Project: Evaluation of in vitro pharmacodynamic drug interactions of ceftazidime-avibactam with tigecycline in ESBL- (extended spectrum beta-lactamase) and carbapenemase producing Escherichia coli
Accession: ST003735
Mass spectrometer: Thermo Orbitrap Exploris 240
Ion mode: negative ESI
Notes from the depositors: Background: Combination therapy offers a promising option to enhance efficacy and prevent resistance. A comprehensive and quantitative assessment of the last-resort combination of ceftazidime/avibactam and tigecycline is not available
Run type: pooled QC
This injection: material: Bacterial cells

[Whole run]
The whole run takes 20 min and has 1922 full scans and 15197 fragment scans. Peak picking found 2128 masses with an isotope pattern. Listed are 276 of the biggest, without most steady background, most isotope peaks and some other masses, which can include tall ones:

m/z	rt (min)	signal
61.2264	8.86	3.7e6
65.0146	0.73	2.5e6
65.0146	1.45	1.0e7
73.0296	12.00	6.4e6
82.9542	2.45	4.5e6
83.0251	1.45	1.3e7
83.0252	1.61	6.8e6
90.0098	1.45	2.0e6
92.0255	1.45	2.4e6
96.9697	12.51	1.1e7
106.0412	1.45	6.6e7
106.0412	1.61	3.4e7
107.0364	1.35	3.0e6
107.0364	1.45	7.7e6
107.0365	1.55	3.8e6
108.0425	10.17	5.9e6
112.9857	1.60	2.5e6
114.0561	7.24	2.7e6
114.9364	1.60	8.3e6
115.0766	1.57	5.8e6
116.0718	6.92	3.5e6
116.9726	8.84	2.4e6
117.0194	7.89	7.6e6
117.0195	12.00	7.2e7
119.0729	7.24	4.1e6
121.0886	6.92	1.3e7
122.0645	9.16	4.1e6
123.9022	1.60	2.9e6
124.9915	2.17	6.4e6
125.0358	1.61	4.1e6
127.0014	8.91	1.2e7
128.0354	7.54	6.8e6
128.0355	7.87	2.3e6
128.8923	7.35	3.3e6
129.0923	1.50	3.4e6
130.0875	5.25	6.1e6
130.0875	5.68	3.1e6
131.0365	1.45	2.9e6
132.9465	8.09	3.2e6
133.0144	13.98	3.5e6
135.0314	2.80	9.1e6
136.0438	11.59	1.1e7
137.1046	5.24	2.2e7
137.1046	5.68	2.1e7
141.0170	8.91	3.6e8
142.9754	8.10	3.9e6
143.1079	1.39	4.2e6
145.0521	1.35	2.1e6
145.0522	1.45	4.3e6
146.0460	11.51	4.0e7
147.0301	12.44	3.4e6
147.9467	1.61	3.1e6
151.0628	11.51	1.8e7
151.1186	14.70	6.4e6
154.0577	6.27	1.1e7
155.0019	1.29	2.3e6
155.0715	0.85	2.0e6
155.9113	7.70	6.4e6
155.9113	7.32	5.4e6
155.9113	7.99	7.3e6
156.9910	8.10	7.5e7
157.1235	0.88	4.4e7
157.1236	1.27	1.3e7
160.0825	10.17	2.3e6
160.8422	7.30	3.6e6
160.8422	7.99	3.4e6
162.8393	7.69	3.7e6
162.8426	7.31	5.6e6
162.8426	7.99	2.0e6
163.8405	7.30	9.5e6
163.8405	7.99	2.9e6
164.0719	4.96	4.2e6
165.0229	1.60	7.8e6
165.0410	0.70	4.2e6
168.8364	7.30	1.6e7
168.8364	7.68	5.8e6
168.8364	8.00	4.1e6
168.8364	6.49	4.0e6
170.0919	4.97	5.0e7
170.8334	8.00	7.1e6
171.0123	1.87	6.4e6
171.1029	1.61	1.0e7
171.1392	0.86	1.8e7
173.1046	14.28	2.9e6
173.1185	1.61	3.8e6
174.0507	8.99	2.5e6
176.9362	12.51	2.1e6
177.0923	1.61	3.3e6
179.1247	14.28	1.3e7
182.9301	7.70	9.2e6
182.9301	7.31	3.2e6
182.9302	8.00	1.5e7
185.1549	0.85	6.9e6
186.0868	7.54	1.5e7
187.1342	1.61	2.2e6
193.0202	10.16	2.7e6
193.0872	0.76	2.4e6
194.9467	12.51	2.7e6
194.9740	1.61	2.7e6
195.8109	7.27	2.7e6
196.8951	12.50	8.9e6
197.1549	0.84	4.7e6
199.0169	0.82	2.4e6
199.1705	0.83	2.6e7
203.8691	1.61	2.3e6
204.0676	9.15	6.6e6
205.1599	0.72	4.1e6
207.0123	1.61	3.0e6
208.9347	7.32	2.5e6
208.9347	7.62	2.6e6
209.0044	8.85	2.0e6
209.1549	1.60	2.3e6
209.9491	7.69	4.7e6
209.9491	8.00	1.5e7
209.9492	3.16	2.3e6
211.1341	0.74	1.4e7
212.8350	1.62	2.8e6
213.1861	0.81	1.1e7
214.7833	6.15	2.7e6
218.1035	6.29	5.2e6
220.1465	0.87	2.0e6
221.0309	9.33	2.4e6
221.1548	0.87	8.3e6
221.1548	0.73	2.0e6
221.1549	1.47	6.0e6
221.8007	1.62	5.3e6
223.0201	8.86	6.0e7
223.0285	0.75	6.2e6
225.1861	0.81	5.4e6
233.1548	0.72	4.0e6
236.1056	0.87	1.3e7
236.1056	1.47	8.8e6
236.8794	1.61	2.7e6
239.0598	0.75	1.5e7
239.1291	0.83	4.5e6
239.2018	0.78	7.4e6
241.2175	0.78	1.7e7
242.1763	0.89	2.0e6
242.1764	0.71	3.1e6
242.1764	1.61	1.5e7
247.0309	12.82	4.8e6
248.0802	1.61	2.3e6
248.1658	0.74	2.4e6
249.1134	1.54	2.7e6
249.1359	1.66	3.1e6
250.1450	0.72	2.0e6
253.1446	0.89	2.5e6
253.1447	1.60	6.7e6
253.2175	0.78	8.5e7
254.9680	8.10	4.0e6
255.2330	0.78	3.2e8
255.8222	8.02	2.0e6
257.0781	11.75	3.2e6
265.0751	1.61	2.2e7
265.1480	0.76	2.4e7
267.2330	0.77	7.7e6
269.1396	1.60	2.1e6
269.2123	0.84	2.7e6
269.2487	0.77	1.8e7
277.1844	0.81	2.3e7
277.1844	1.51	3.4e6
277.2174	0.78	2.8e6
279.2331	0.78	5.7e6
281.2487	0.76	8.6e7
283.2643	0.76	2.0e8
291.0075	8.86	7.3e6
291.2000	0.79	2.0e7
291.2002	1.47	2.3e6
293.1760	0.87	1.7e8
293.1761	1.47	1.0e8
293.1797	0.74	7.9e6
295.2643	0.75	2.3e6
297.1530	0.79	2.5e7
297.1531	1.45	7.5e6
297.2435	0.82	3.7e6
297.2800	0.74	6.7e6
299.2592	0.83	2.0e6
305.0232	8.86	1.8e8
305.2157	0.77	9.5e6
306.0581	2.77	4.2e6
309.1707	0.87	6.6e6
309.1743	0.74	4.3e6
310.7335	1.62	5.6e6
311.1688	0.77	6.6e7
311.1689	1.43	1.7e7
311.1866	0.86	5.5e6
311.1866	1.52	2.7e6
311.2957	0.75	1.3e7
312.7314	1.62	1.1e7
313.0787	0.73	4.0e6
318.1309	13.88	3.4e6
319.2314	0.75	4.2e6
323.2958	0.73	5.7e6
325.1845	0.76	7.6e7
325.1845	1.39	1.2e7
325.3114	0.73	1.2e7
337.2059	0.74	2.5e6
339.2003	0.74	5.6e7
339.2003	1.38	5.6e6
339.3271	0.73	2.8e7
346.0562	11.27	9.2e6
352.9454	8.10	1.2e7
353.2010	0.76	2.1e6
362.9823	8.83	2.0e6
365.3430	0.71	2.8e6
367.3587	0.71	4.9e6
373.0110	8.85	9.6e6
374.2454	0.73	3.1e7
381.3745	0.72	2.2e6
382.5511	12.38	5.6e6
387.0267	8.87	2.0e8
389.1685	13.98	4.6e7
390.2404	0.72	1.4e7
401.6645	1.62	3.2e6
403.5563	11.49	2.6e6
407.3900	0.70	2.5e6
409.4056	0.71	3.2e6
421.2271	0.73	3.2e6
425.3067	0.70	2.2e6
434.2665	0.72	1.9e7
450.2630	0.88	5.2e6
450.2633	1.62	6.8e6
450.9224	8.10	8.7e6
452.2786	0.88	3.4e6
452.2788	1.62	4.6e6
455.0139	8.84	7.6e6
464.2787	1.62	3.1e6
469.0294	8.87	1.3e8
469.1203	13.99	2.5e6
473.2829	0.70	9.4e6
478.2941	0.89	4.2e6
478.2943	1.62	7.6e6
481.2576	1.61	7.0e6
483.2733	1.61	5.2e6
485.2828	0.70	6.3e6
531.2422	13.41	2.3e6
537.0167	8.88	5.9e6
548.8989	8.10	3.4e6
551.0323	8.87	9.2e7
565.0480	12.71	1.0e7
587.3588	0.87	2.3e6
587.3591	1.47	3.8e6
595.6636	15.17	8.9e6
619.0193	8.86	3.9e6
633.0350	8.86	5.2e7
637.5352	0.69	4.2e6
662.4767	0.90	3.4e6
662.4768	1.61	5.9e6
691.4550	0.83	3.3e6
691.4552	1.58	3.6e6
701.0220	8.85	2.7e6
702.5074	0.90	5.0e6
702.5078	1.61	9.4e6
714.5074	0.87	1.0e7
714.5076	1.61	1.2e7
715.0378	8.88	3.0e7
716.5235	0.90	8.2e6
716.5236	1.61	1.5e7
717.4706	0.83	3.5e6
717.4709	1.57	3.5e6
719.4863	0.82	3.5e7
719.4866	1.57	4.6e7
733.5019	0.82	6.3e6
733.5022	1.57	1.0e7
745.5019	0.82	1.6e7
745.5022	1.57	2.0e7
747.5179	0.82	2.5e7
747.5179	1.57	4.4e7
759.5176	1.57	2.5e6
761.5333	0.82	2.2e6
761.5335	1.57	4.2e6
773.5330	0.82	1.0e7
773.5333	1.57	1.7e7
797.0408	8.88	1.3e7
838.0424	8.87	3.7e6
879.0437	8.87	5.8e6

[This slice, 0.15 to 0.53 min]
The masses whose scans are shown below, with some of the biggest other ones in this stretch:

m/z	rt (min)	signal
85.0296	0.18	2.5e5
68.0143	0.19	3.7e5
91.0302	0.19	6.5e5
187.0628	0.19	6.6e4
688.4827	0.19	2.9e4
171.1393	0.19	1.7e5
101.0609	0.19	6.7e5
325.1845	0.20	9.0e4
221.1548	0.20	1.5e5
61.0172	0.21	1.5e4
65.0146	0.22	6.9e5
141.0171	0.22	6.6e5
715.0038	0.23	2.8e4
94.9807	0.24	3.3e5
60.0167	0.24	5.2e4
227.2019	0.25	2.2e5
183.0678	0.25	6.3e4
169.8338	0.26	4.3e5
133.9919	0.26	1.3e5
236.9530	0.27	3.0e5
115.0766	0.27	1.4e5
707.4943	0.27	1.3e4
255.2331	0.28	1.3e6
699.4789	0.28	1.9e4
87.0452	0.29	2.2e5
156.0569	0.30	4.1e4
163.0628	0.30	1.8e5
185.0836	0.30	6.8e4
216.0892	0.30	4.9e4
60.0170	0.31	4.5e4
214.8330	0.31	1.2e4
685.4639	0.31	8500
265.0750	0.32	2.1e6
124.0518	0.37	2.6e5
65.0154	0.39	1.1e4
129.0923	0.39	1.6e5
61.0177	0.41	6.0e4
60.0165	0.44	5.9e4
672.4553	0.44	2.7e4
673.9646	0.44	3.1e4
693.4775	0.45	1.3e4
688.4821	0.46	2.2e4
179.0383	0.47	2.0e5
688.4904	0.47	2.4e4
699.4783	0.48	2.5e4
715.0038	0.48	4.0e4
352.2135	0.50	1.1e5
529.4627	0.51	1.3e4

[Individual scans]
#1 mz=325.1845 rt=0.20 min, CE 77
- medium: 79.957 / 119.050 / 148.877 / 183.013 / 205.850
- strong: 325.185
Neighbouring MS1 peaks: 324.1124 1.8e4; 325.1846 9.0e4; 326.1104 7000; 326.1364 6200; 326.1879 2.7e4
Ion formula probably C18H29O3S-. Likely class: Benzene and substituted derivatives.
Annotated peaks:
- 325.185 C18H29O3S- precursor
- 183.013 C8H7O3S-
- 119.050 C8H7O-

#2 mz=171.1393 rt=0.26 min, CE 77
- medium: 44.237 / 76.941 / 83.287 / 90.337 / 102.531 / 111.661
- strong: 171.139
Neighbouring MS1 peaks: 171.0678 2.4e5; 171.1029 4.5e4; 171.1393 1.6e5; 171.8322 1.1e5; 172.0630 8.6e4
Composition C10H19O2-; not identified further. A better scan would help confirm this. The spectrum may be mixed.

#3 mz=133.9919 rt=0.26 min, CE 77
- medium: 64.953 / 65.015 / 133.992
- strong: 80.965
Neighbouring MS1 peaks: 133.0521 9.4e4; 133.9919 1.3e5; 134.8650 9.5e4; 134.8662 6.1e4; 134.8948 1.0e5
C3H4NO3S-; most likely C3H5NO3S as [M-H]-. No structure assigned.
Annotated peaks:
- 133.992 C3H4NO3S- precursor
- 80.965 HO3S- (C3H3N lost)
Possible structures for C3H5NO3S [M-H]- (probability):
- 2-cyanoethanesulfonic acid, N#CCCS(=O)(=O)O (0.40)
- none of these (0.60)

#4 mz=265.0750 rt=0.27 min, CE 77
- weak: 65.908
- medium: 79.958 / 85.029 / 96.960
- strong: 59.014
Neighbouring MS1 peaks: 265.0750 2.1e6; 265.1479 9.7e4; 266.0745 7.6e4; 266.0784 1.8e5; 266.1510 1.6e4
Composition C10H17O6S-; not identified further. A better scan would help confirm this.
Annotated peaks:
- 96.960 HO4S-
- 85.029 C4H5O2-
- 59.014 C2H3O2-

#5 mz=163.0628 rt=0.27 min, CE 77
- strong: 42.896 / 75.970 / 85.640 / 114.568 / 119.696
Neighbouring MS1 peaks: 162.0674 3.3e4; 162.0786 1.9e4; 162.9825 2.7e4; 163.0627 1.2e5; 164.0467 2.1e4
Composition C7H7N4O-; not identified further. A better scan would help confirm this. Much of the strong signal is not assigned to this ion.

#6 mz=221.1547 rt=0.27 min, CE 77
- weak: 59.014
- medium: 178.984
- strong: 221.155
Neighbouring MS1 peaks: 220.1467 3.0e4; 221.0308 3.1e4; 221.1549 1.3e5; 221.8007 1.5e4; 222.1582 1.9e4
Ion formula probably C14H21O2-. Possibly formed in the source.

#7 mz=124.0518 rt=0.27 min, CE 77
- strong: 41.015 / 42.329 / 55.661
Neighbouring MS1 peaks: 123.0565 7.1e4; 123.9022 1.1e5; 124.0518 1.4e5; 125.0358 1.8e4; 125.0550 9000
Composition C5H6N3O-; not identified further. A better scan would help confirm this.

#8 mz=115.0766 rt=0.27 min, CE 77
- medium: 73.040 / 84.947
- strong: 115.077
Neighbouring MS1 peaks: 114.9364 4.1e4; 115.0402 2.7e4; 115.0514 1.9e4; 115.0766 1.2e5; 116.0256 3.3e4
Composition C6H11O2-; not identified further. A better scan would help confirm this. The spectrum may be mixed.

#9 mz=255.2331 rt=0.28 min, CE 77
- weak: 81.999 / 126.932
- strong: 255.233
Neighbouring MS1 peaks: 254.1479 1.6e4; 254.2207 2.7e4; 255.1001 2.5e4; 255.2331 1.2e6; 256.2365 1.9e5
Ion formula probably C16H31O2-. A better scan would help confirm this.

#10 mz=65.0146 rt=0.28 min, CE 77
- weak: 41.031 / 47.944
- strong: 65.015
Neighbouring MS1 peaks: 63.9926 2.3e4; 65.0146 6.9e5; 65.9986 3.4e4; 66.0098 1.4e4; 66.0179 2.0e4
Composition C3HN2-; not identified further. A better scan would help confirm this.

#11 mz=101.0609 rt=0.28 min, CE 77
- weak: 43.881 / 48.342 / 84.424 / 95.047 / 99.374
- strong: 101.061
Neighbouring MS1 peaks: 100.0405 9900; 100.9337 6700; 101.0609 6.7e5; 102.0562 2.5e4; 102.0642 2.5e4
Composition C5H9O2-; not identified further. A better scan would help confirm this.

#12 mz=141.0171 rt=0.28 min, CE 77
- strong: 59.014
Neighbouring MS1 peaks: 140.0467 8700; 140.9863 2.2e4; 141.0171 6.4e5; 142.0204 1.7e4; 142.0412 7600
Probably not a sample metabolite as such: salt cluster ion, C4H6O4Na-. A better scan would help confirm this.

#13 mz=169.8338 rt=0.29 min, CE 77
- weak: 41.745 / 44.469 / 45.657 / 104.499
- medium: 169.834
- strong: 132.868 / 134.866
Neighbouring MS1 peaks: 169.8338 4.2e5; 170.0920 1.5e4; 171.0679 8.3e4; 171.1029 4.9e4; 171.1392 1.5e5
Likely inorganic or metal-containing ion. A better scan would help confirm this.

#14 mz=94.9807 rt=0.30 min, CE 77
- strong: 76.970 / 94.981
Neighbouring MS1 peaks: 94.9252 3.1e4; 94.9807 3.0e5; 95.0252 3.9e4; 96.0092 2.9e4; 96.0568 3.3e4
CH3O3S-; most likely CH4O3S as [M-H]-. No structure assigned. A better scan would help confirm this.
Annotated peaks:
- 94.981 CH3O3S- precursor
- 76.970 CHO2S- (H2O lost)
Possible structures for CH4O3S [M-H]- (probability):
- Methanesulfonic acid, CS(=O)(=O)O (0.29)
- C=S(=O)(O)O (0.05)
- hydroxymethanesulfinic acid, O=S(O)CO (0.03)
- none of these (0.63)

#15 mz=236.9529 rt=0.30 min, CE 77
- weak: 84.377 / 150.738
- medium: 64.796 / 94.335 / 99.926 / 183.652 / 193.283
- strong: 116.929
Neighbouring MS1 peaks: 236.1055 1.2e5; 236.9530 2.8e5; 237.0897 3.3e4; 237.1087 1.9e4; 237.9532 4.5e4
Likely inorganic or metal-containing ion. A better scan would help confirm this.

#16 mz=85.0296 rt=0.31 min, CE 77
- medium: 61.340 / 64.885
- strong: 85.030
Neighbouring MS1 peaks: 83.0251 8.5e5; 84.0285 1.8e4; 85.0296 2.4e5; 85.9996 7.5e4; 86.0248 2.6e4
Composition C4H5O2-; not identified further. A better scan would help confirm this.

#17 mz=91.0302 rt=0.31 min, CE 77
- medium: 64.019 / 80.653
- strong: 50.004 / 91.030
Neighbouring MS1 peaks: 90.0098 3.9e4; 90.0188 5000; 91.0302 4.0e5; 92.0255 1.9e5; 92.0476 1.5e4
C5H3N2-; most likely C5H4N2 as [M-H]-. No structure assigned.
Annotated peaks:
- 91.030 C5H3N2- precursor
- 64.019 C4H2N- (HCN lost)
- 50.004 C3N- (C2H3N lost)
Possible structures for C5H4N2 [M-H]- (probability):
- Pyrrole-2-carbonitrile, N#Cc1ccc[nH]1 (0.11)
- 1H-pyrrole-3-carbonitrile, N#Cc1cc[nH]c1 (0.07)
- pent-2-enedinitrile, N#CC=CCC#N (0.03)
- none of these (0.79)

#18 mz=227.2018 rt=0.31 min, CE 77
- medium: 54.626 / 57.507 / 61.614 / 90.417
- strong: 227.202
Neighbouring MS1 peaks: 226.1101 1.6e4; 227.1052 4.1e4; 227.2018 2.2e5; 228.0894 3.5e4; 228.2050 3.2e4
Composition C14H27O2-; not identified further. A better scan would help confirm this.

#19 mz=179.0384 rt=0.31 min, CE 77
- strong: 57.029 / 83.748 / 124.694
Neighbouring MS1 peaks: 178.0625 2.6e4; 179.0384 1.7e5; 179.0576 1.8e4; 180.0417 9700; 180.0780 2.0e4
Ion formula probably C6H11O4S-. A better scan would help confirm this. Much of the strong signal is not assigned to this ion.

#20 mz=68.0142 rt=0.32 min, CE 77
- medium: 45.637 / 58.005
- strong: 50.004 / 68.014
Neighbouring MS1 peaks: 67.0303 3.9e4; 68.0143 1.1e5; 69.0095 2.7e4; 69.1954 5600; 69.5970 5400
C3H2NO-; most likely C3H3NO as [M-H]-. No structure assigned. A better scan would help confirm this.
Annotated peaks:
- 68.014 C3H2NO- precursor
- 50.004 C3N- (H2O lost)

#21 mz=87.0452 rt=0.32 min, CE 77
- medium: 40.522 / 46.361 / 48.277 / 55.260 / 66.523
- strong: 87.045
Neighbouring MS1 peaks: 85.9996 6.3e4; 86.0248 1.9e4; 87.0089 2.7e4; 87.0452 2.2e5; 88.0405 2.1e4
Ion formula probably C4H7O2-. A better scan would help confirm this.

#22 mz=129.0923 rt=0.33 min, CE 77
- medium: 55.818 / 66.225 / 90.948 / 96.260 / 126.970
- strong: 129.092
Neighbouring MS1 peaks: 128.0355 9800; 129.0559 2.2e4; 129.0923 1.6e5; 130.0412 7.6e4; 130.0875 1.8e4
Composition C7H13O2-; not identified further. A better scan would help confirm this.

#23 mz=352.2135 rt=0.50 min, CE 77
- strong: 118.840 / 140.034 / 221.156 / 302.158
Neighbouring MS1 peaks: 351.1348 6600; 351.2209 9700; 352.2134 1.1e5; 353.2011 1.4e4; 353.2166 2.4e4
Ion formula probably C19H30NO5-. Much of the strong signal is not assigned to this ion.

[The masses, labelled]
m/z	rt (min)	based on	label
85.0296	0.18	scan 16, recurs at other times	probably C4H5O2- (perhaps background, or a peak's tail)
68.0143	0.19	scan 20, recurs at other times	probably C3H3NO [M-H]- (perhaps background, or a peak's tail)
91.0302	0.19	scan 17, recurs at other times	probably C5H4N2 [M-H]- (perhaps background, or a peak's tail)
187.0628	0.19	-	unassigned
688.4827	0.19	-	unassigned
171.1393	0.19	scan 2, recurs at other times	probably C10H19O2- (the spectrum may be mixed) (perhaps background, or a peak's tail)
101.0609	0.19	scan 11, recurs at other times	probably C5H9O2- (perhaps background, or a peak's tail)
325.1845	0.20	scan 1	tentatively C18H29O3S-
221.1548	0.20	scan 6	tentatively C14H21O2-
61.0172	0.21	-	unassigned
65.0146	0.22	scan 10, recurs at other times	probably C3HN2- (perhaps background, or a peak's tail)
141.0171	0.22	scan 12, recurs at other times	probably a salt cluster ion (perhaps background, or a peak's tail)
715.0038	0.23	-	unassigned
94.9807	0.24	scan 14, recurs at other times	probably CH4O3S [M-H]- (perhaps background, or a peak's tail)
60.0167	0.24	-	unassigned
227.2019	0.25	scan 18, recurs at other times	probably C14H27O2- (perhaps background, or a peak's tail)
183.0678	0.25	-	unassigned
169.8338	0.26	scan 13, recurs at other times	probably an inorganic or metal-containing ion (perhaps background, or a peak's tail)
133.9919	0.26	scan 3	probably C3H5NO3S [M-H]-
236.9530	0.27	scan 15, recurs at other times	probably an inorganic or metal-containing ion (perhaps background, or a peak's tail)
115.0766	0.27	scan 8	probably C6H11O2- (the spectrum may be mixed)
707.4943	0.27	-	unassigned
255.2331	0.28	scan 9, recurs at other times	tentatively C16H31O2- (perhaps background, or a peak's tail)
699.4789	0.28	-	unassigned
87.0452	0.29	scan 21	tentatively C4H7O2-
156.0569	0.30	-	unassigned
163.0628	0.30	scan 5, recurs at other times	probably C7H7N4O- (the spectrum may be mixed) (perhaps background, or a peak's tail)
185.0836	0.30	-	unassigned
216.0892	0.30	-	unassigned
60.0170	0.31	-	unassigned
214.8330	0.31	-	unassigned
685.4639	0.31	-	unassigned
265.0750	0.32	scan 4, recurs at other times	probably C10H17O6S- (perhaps background, or a peak's tail)
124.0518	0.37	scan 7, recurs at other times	probably C5H6N3O- (perhaps background, or a peak's tail)
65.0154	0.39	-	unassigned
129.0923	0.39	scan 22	probably C7H13O2-
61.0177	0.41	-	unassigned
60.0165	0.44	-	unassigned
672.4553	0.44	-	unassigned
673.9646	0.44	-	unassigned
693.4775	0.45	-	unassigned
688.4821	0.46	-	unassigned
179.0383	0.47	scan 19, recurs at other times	tentatively C6H11O4S- (the spectrum may be mixed) (perhaps background, or a peak's tail)
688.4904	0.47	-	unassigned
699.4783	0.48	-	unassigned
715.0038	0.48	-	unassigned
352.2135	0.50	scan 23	tentatively C19H30NO5- (the spectrum may be mixed)
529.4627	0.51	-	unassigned